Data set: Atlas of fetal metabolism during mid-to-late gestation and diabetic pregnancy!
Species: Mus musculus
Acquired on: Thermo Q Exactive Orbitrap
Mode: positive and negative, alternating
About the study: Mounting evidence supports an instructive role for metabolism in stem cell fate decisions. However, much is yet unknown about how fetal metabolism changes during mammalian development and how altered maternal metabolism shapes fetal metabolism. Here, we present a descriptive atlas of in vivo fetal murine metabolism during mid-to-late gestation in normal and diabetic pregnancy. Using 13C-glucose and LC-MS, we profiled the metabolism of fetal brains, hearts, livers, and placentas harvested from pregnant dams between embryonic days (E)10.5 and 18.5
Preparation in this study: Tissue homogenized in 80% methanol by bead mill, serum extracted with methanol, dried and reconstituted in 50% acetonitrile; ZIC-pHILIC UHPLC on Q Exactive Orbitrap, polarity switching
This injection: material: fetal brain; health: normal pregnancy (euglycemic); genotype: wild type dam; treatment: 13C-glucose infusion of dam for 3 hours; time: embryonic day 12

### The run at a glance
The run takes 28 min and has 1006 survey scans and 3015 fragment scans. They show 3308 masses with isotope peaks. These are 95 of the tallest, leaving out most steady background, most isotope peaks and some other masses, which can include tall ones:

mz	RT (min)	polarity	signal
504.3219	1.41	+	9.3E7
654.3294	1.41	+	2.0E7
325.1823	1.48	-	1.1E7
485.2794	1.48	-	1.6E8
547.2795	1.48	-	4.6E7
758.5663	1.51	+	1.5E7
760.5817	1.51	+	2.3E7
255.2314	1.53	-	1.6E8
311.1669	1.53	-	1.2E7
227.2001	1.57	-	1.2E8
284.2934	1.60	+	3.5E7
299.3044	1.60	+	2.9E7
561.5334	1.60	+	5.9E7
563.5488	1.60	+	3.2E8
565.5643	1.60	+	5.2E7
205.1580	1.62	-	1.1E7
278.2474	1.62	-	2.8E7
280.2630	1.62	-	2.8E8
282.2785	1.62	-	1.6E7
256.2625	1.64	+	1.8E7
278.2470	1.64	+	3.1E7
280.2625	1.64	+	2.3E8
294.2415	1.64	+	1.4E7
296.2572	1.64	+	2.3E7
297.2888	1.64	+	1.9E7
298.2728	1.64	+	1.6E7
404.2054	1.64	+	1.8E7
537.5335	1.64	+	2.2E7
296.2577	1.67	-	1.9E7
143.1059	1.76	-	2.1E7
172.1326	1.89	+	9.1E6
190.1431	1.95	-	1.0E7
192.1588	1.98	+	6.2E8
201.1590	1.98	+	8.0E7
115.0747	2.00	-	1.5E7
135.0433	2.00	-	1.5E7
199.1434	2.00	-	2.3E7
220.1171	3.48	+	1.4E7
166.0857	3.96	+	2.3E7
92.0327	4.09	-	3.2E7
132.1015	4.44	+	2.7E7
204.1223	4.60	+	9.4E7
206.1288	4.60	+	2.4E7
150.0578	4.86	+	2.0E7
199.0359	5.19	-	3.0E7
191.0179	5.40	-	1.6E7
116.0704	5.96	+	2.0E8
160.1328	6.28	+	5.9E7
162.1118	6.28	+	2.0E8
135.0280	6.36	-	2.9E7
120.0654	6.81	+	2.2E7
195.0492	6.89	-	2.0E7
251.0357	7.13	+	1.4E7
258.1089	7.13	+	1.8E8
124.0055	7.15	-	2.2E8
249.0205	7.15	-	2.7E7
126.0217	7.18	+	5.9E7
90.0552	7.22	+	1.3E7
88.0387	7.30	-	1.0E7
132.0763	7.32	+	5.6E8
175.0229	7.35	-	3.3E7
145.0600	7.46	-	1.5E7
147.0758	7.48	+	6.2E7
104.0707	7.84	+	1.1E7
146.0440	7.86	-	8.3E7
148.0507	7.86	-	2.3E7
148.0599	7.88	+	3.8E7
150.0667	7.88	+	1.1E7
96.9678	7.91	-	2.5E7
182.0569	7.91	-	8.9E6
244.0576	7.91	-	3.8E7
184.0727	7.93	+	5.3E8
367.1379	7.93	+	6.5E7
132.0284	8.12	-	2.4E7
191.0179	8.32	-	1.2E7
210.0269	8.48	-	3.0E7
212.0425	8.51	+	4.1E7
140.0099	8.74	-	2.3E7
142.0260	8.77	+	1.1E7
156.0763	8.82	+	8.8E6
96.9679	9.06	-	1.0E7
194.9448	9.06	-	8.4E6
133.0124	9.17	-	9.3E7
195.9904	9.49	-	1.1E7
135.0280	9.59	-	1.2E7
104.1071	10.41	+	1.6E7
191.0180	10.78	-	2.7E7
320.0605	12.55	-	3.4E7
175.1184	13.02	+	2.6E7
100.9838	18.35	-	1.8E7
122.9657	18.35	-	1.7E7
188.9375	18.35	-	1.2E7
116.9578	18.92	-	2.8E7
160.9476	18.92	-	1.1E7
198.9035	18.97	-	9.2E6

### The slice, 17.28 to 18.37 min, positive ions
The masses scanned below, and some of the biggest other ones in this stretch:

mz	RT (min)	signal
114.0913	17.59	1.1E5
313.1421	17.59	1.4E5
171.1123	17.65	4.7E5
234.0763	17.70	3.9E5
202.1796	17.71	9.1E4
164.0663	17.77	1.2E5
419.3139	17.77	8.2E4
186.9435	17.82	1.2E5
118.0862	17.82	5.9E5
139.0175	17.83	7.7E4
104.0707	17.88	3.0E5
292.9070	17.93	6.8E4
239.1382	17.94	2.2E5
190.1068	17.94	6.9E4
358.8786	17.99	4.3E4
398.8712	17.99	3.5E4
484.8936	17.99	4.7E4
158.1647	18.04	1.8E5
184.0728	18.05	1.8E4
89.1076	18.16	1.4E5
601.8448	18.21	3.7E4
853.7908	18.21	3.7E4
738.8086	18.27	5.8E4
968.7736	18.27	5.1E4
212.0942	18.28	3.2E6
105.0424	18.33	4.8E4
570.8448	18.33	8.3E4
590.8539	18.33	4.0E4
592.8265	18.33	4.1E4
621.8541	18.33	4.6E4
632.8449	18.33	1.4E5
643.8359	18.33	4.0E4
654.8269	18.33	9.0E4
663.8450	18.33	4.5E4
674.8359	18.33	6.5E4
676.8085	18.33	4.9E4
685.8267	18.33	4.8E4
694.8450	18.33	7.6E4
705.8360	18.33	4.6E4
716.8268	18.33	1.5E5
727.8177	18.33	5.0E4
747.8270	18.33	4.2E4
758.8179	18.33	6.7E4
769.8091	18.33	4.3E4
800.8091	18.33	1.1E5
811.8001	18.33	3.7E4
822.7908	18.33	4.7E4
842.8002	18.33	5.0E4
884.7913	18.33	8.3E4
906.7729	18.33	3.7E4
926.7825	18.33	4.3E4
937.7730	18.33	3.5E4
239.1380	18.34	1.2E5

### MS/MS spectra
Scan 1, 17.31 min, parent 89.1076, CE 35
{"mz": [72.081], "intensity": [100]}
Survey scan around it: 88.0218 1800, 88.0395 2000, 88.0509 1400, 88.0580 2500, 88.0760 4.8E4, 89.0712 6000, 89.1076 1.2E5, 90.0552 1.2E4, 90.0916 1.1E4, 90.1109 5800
Likely Putrescine, NCCCCN (C4H12N2, [M+H]+). Estimated probability 0.90. Likely class: Organonitrogen compounds.
Peaks:
- 72.081 C4H10N+ (NH3 lost)
Ranked candidates for C4H12N2 [M+H]+:
- Putrescine, NCCCCN (0.90)
- none of these (0.10)

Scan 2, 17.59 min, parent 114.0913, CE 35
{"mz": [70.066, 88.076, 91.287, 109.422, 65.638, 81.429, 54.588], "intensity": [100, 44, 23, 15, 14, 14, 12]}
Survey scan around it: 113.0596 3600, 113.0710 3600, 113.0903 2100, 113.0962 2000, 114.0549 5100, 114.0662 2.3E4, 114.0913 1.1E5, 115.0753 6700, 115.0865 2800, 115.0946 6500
Ion C6H12NO+, likely [M+H]+ of C6H11NO; structure open. Estimated probability 0.86.
Peaks:
- 88.076 C4H10NO+ (C2H2 lost)
- 70.066 C4H8N+ (C2H4O lost)
Ranked candidates for C6H13NO2 [M+H-H2O]+:
- 4-(2-Hydroxyethyl)morpholine, OCCN1CCOCC1 (0.16)
- none of these (0.84)

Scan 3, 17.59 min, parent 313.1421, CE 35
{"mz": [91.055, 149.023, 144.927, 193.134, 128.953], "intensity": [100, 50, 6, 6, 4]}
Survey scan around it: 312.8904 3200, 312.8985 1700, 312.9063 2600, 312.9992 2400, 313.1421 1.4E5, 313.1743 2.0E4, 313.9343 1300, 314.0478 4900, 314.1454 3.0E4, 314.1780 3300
[M+H]+ of C19H20O4; probably Benzyl butyl phthalate, CCCCOC(=O)c1ccccc1C(=O)OCc1ccccc1 or a near isomer. Estimated probability 0.86. Likely class: Benzene and substituted derivatives.
Peaks:
- 149.023 C8H5O3+ (C11H16O lost)
- 91.055 C7H7+

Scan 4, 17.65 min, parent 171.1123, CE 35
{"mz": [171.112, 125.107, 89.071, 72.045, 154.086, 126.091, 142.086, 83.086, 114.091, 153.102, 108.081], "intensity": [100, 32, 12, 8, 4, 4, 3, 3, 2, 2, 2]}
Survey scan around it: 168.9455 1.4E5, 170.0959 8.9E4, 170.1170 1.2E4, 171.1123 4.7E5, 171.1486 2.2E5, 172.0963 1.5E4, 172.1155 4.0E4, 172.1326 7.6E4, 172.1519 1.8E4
Ion formula C8H15N2O2+; adduct and structure open. Estimated probability 0.99.
Peaks:
- 171.112 C8H15N2O2+ (precursor)
- 154.086 C8H12NO2+ (NH3 lost)
- 153.102 C8H13N2O+ (H2O lost)
- 142.086 C7H12NO2+ (CH3N lost)
- 126.091 C7H12NO+ (CH3NO lost)
- 125.107 C7H13N2+ (CH2O2 lost)
- 114.091 C6H12NO+ (C2H3NO lost)
- 108.081 C7H10N+ (CH5NO2 lost)
- 89.071 C3H9N2O+ (C5H6O lost)
- 83.086 C6H11+ (C2H4N2O2 lost)
- 72.045 C3H6NO+ (C5H9NO lost)
Ranked candidates for C8H14N2O2 [M+H]+:
- 1,5-diazecane-2,6-dione, O=C1CCCCNC(=O)CCN1 (0.10)
- none of these (0.90)

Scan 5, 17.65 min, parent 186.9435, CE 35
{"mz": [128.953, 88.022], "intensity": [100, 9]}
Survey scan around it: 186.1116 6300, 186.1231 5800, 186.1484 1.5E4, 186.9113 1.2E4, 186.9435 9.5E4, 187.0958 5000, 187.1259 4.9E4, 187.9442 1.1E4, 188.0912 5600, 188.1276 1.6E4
Likely inorganic or metal-containing ion. Estimated probability 0.80.

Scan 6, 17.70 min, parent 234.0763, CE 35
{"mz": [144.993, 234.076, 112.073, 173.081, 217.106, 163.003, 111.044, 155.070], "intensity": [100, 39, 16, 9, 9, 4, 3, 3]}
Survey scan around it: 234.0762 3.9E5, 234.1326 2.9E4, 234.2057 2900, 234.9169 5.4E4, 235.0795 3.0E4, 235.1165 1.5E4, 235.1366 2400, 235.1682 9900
Tentatively C[N+](C)(CCO)CCCS(=O)(=O)[O-] (C7H17NO4S, [M+Na]+). Estimated probability 0.59. Likely class: Organic sulfonic acids and derivatives.
Peaks:
- 234.076 C7H17NNaO4S+ (precursor)
- 163.003 C3H8NaO4S+ (C4H9N lost)
- 144.993 C3H6NaO3S+ (C4H11NO lost)
- 112.073 C4H11NNaO+ (C3H6O3S lost)
Ranked candidates for C7H17NO4S [M+Na]+:
- C[N+](C)(CCO)CCCS(=O)(=O)[O-] (0.59)
- none of these (0.41)

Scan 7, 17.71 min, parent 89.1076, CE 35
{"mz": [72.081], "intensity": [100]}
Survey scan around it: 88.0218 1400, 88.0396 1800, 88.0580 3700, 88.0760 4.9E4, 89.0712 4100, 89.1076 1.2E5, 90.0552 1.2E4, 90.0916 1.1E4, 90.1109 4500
Likely Putrescine, NCCCCN (C4H12N2, [M+H]+). Estimated probability 0.85. Likely class: Organonitrogen compounds. A better scan would help confirm this.
Peaks:
- 72.081 C4H10N+ (NH3 lost)
Ranked candidates for C4H12N2 [M+H]+:
- Putrescine, NCCCCN (0.85)
- none of these (0.15)

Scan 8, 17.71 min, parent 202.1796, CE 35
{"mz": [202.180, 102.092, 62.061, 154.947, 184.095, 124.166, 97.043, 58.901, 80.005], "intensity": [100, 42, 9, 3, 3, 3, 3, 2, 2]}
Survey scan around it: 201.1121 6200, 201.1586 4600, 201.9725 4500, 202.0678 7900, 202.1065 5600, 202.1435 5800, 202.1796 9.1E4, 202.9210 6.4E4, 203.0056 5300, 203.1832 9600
Likely 4-Hydroxy-1-(2-hydroxyethyl)-2,2,6,6-tetramethylpiperidine, CC1(C)CC(O)CC(C)(C)N1CCO (C11H23NO2, [M+H]+). Estimated probability 0.71. The spectrum may be mixed.
Peaks:
- 202.180 C11H24NO2+ (precursor)
- 102.092 C5H12NO+ (C6H12O lost)
- 62.061 C2H8NO+ (C9H16O lost)
Ranked candidates for C11H23NO2 [M+H]+:
- 4-Hydroxy-1-(2-hydroxyethyl)-2,2,6,6-tetramethylpiperidine, CC1(C)CC(O)CC(C)(C)N1CCO (0.71)
- none of these (0.29)

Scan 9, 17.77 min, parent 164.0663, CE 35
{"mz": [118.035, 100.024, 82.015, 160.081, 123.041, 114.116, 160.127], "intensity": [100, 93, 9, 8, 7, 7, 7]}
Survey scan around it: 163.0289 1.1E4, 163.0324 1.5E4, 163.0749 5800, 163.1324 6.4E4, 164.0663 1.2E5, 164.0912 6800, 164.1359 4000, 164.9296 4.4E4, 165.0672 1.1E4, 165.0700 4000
Likely magnesium adduct ion: MgC6H10N3O+. Estimated probability 0.56.

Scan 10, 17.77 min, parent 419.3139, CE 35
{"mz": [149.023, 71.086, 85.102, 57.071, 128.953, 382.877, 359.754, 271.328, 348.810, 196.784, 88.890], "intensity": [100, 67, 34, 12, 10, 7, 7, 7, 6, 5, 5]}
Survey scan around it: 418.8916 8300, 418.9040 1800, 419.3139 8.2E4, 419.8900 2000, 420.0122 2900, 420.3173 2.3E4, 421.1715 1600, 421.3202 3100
Ion C26H43O4+, likely [M+H]+ of C26H42O4; structure open. Estimated probability 0.96. Likely class: Benzene and substituted derivatives.
Peaks:
- 149.023 C8H5O3+
- 85.102 C6H13+
- 71.086 C5H11+
- 57.071 C4H9+

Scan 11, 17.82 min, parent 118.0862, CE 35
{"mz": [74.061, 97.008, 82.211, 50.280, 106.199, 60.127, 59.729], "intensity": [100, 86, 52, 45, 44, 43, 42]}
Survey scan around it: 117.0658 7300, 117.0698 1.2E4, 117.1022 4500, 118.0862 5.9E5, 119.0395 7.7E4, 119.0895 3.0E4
Ion formula C5H12NO2+; adduct and structure open. A better scan would help confirm this. Much of the strong signal is not assigned to this ion.

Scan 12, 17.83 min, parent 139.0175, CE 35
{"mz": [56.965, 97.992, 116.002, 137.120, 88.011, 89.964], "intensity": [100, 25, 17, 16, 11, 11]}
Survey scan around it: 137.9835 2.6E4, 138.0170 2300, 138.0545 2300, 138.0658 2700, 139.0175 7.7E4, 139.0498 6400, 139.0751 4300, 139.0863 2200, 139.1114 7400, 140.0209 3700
Likely inorganic or metal-containing ion. A better scan would help confirm this. Estimated probability 0.78.

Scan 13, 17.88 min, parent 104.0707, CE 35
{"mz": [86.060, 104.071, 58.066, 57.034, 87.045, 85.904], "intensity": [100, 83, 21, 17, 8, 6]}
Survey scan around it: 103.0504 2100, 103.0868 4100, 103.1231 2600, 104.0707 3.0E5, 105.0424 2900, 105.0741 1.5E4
Tentatively 3-aminoisobutanoic acid, CC(CN)C(=O)O (C4H9NO2, [M+H]+). Estimated probability 0.62.
Peaks:
- 104.071 C4H10NO2+ (precursor)
- 87.045 C4H7O2+ (NH3 lost)
- 86.060 C4H8NO+ (H2O lost)
- 58.066 C3H8N+ (CH2O2 lost)
- 57.034 C3H5O+ (CH5NO lost)
Ranked candidates for C4H9NO2 [M+H]+:
- 3-aminoisobutanoic acid, CC(CN)C(=O)O (0.62)
- none of these (0.38)

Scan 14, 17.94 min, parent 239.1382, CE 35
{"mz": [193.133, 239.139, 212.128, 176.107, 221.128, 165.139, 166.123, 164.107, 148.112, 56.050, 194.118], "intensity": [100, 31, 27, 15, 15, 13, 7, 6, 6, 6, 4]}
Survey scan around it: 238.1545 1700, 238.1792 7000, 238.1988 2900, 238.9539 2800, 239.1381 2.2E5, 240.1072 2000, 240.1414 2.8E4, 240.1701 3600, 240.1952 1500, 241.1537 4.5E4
Ion formula C12H19N2O3+; adduct and structure open. Estimated probability 0.98. Likely class: Carboxylic acids and derivatives.
Peaks:
- 239.139 C12H19N2O3+ (precursor)
- 221.128 C12H17N2O2+ (H2O lost)
- 212.128 C11H18NO3+ (HCN lost)
- 194.118 C11H16NO2+ (CH3NO lost)
- 193.133 C11H17N2O+ (CH2O2 lost)
- 176.107 C11H14NO+ (CH5NO2 lost)
- 166.123 C10H16NO+ (C2H3NO2 lost)
- 165.139 C10H17N2+ (C2H2O3 lost)
- 164.107 C10H14NO+ (C2H5NO2 lost)
- 148.112 C10H14N+ (C2H5NO3 lost)
- 56.050 C3H6N+ (C9H13NO3 lost)
Ranked candidates for C12H18N2O3 [M+H]+:
- O=C(O)C1C2CNCC(C2)C2CCCC(=O)N21 (0.04)
- 2-amino-6-(2-formyl-5-methylpyrrol-1-yl)hexanoic acid, Cc1ccc(C=O)n1CCCCC(N)C(=O)O (in silico) (0.04)
- O=C(O)C1CC2(CN1)CC1(CCCC1)NC2=O (0.03)
- none of these (0.89)

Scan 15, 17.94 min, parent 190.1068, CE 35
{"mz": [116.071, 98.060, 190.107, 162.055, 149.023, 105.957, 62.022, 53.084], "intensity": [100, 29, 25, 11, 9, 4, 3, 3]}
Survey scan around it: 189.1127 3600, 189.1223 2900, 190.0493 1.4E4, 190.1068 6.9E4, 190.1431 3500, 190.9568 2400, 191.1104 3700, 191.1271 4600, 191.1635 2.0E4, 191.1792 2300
Ion formula C8H16NO4+; adduct and structure open. Estimated probability 1.00. Likely class: Carboxylic acids and derivatives.
Peaks:
- 190.107 C8H16NO4+ (precursor)
- 116.071 C5H10NO2+ (C3H6O2 lost)
- 98.060 C5H8NO+ (C3H8O3 lost)

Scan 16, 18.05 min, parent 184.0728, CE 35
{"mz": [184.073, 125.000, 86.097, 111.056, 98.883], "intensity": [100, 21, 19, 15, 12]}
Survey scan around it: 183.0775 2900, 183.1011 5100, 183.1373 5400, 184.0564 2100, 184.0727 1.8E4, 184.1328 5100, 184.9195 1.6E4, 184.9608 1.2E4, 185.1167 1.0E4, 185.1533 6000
Ion formula C5H15NO4P+; adduct and structure open. Estimated probability 0.92. Likely class: Organic phosphoric acids and derivatives.
Peaks:
- 184.073 C5H15NO4P+ (precursor)
- 125.000 C2H6O4P+ (C3H9N lost)
- 86.097 C5H12N+ (H3PO4 lost)

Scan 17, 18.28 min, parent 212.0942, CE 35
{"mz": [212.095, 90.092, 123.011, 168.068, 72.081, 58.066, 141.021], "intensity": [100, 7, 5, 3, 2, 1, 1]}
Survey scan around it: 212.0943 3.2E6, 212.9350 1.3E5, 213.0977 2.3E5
Ion formula C7H18NO4S+; adduct and structure open. Estimated probability 1.00.
Peaks:
- 212.095 C7H18NO4S+ (precursor)
- 168.068 C5H14NO3S+ (C2H4O lost)
- 141.021 C3H9O4S+ (C4H9N lost)
- 123.011 C3H7O3S+ (C4H11NO lost)
- 90.092 C4H12NO+ (C3H6O3S lost)
- 72.081 C4H10N+ (C3H8O4S lost)
- 58.066 C3H8N+ (C4H10O4S lost)

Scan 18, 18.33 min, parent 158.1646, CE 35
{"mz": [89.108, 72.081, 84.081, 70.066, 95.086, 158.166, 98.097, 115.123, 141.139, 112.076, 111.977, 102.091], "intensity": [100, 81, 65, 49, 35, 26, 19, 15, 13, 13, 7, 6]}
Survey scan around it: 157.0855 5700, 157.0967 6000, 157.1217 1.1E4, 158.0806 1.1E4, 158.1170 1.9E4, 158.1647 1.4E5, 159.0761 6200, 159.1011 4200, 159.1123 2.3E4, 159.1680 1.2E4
Ion C8H20N3+, likely [M+H]+ of C8H19N3; structure open. Estimated probability 0.95. Likely class: Organonitrogen compounds.
Peaks:
- 158.166 C8H20N3+ (precursor)
- 141.139 C8H17N2+ (NH3 lost)
- 115.123 C6H15N2+ (C2H5N lost)
- 98.097 C6H12N+ (C2H8N2 lost)
- 89.108 C4H13N2+ (C4H7N lost)
- 84.081 C5H10N+ (C3H10N2 lost)
- 72.081 C4H10N+ (C4H10N2 lost)
- 70.066 C4H8N+ (C4H12N2 lost)
Ranked candidates for C8H19N3 [M+H]+:
- NCC=CCNCCCCN (in silico) (0.15)
- CNCCCNCC=CCN (in silico) (0.03)
- none of these (0.82)

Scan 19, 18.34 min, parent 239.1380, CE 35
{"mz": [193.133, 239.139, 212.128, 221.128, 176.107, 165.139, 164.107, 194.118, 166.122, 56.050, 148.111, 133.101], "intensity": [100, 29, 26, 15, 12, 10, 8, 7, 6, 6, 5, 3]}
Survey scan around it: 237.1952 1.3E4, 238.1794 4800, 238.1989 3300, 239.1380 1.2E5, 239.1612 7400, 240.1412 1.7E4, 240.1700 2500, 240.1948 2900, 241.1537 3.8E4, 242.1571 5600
Ion formula C12H19N2O3+; adduct and structure open. Estimated probability 0.98. Likely class: Carboxylic acids and derivatives.
Peaks:
- 239.139 C12H19N2O3+ (precursor)
- 221.128 C12H17N2O2+ (H2O lost)
- 212.128 C11H18NO3+ (HCN lost)
- 194.118 C11H16NO2+ (CH3NO lost)
- 193.133 C11H17N2O+ (CH2O2 lost)
- 176.107 C11H14NO+ (CH5NO2 lost)
- 166.122 C10H16NO+ (C2H3NO2 lost)
- 165.139 C10H17N2+ (C2H2O3 lost)
- 164.107 C10H14NO+ (C2H5NO2 lost)
- 148.111 C10H14N+ (C2H5NO3 lost)
- 56.050 C3H6N+ (C9H13NO3 lost)
Ranked candidates for C12H18N2O3 [M+H]+:
- O=C(O)C1C2CNCC(C2)C2CCCC(=O)N21 (0.04)
- 2-amino-6-(2-formyl-5-methylpyrrol-1-yl)hexanoic acid, Cc1ccc(C=O)n1CCCCC(N)C(=O)O (in silico) (0.04)
- O=C(O)C1CC2(CN1)CC1(CCCC1)NC2=O (0.03)
- none of these (0.89)

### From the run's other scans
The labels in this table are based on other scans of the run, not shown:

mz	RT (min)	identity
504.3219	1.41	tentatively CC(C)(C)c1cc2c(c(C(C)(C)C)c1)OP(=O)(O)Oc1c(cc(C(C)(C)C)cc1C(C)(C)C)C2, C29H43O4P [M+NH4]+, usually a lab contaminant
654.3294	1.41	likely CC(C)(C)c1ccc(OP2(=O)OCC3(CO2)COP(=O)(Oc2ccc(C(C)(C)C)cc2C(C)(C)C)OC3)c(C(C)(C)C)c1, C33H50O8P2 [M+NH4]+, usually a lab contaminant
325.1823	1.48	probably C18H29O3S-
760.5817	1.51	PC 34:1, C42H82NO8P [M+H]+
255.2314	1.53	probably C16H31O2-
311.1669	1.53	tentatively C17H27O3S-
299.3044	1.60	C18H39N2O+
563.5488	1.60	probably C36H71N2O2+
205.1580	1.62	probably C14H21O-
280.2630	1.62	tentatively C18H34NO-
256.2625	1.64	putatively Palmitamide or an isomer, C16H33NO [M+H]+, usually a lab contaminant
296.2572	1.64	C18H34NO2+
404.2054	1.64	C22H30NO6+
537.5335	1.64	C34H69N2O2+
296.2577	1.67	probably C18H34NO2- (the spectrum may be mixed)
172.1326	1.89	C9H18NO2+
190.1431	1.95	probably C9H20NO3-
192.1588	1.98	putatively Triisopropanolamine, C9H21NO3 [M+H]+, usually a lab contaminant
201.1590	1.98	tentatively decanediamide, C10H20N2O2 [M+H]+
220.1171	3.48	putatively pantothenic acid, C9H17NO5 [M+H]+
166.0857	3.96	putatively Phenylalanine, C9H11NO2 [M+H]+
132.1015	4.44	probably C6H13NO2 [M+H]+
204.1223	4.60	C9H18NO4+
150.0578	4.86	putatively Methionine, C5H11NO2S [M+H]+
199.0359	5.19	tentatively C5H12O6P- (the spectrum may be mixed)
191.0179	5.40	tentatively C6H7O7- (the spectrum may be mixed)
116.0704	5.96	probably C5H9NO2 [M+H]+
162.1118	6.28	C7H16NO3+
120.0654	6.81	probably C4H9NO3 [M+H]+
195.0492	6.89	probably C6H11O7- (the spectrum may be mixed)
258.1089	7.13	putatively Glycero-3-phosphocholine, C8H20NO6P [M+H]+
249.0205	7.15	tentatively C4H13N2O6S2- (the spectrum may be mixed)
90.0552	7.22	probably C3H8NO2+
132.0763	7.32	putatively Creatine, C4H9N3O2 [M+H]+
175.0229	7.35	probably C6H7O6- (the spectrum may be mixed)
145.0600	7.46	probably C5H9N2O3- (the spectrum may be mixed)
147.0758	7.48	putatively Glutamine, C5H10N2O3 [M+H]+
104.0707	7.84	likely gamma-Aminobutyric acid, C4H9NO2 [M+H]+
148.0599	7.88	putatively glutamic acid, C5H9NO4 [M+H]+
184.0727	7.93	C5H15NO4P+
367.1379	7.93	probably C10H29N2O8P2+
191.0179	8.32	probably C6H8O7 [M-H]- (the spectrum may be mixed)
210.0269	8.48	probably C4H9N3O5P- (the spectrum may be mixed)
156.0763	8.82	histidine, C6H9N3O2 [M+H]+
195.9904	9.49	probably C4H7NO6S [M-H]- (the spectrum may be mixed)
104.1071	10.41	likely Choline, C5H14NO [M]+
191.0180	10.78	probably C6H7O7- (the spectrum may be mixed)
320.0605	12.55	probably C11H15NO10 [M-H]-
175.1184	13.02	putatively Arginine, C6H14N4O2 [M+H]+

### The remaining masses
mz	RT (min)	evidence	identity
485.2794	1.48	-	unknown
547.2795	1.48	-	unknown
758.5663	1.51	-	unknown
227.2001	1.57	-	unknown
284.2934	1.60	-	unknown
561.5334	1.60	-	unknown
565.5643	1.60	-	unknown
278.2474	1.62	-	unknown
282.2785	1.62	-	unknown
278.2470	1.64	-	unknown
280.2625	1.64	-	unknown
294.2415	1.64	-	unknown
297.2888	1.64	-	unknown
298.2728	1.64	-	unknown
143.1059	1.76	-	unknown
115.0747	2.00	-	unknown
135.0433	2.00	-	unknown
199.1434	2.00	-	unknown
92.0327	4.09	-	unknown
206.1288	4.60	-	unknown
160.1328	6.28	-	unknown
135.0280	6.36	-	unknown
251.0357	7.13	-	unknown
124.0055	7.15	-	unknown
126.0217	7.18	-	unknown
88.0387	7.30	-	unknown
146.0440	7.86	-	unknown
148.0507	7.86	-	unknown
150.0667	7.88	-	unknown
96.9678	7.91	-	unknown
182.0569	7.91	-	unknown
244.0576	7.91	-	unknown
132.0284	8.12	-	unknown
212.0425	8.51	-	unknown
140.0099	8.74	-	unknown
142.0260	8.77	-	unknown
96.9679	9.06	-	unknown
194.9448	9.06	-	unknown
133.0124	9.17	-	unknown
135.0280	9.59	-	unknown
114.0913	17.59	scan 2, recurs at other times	probably C6H11NO [M+H]+ (perhaps background, or a peak's tail)
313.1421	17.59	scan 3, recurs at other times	likely Benzyl butyl phthalate or an isomer, C19H20O4 [M+H]+, usually a lab contaminant (perhaps background, or a peak's tail)
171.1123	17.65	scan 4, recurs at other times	C8H15N2O2+ (perhaps background, or a peak's tail)
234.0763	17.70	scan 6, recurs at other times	tentatively C[N+](C)(CCO)CCCS(=O)(=O)[O-], C7H17NO4S [M+Na]+, usually a lab contaminant (perhaps background, or a peak's tail)
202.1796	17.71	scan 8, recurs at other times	likely 4-Hydroxy-1-(2-hydroxyethyl)-2,2,6,6-tetramethylpiperidine, C11H23NO2 [M+H]+ (the spectrum may be mixed), usually a lab contaminant (perhaps background, or a peak's tail)
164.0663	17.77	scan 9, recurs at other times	probably a magnesium adduct ion (perhaps background, or a peak's tail)
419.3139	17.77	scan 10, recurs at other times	probably C26H42O4 [M+H]+ (perhaps background, or a peak's tail)
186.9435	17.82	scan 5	probably an inorganic or metal-containing ion
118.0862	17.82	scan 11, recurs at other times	probably C5H12NO2+ (the spectrum may be mixed) (perhaps background, or a peak's tail)
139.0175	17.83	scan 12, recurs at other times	probably an inorganic or metal-containing ion (perhaps background, or a peak's tail)
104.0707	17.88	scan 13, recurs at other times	tentatively 3-aminoisobutanoic acid, C4H9NO2 [M+H]+ (perhaps background, or a peak's tail)
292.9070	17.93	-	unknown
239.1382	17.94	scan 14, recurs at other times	C12H19N2O3+ (perhaps background, or a peak's tail)
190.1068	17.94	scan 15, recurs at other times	C8H16NO4+ (perhaps background, or a peak's tail)
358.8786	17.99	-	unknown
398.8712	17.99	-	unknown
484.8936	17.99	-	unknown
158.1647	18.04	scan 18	probably C8H19N3 [M+H]+
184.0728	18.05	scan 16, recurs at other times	C5H15NO4P+ (perhaps background, or a peak's tail)
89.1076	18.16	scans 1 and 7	likely Putrescine, C4H12N2 [M+H]+
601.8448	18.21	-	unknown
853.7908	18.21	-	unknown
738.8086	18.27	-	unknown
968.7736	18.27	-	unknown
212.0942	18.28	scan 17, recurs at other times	C7H18NO4S+ (perhaps background, or a peak's tail)
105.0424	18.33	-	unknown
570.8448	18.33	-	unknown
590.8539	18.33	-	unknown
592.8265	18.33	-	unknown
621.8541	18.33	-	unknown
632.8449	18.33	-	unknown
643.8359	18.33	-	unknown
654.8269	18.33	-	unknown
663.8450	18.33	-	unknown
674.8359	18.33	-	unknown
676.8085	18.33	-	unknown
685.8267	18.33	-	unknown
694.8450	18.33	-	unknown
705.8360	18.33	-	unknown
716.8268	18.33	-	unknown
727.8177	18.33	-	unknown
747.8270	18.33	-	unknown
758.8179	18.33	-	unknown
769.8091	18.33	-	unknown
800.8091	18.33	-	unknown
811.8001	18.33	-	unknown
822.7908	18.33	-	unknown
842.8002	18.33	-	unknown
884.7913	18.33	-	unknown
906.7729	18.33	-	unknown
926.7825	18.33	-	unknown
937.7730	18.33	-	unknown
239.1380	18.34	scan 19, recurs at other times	C12H19N2O3+ (perhaps background, or a peak's tail)
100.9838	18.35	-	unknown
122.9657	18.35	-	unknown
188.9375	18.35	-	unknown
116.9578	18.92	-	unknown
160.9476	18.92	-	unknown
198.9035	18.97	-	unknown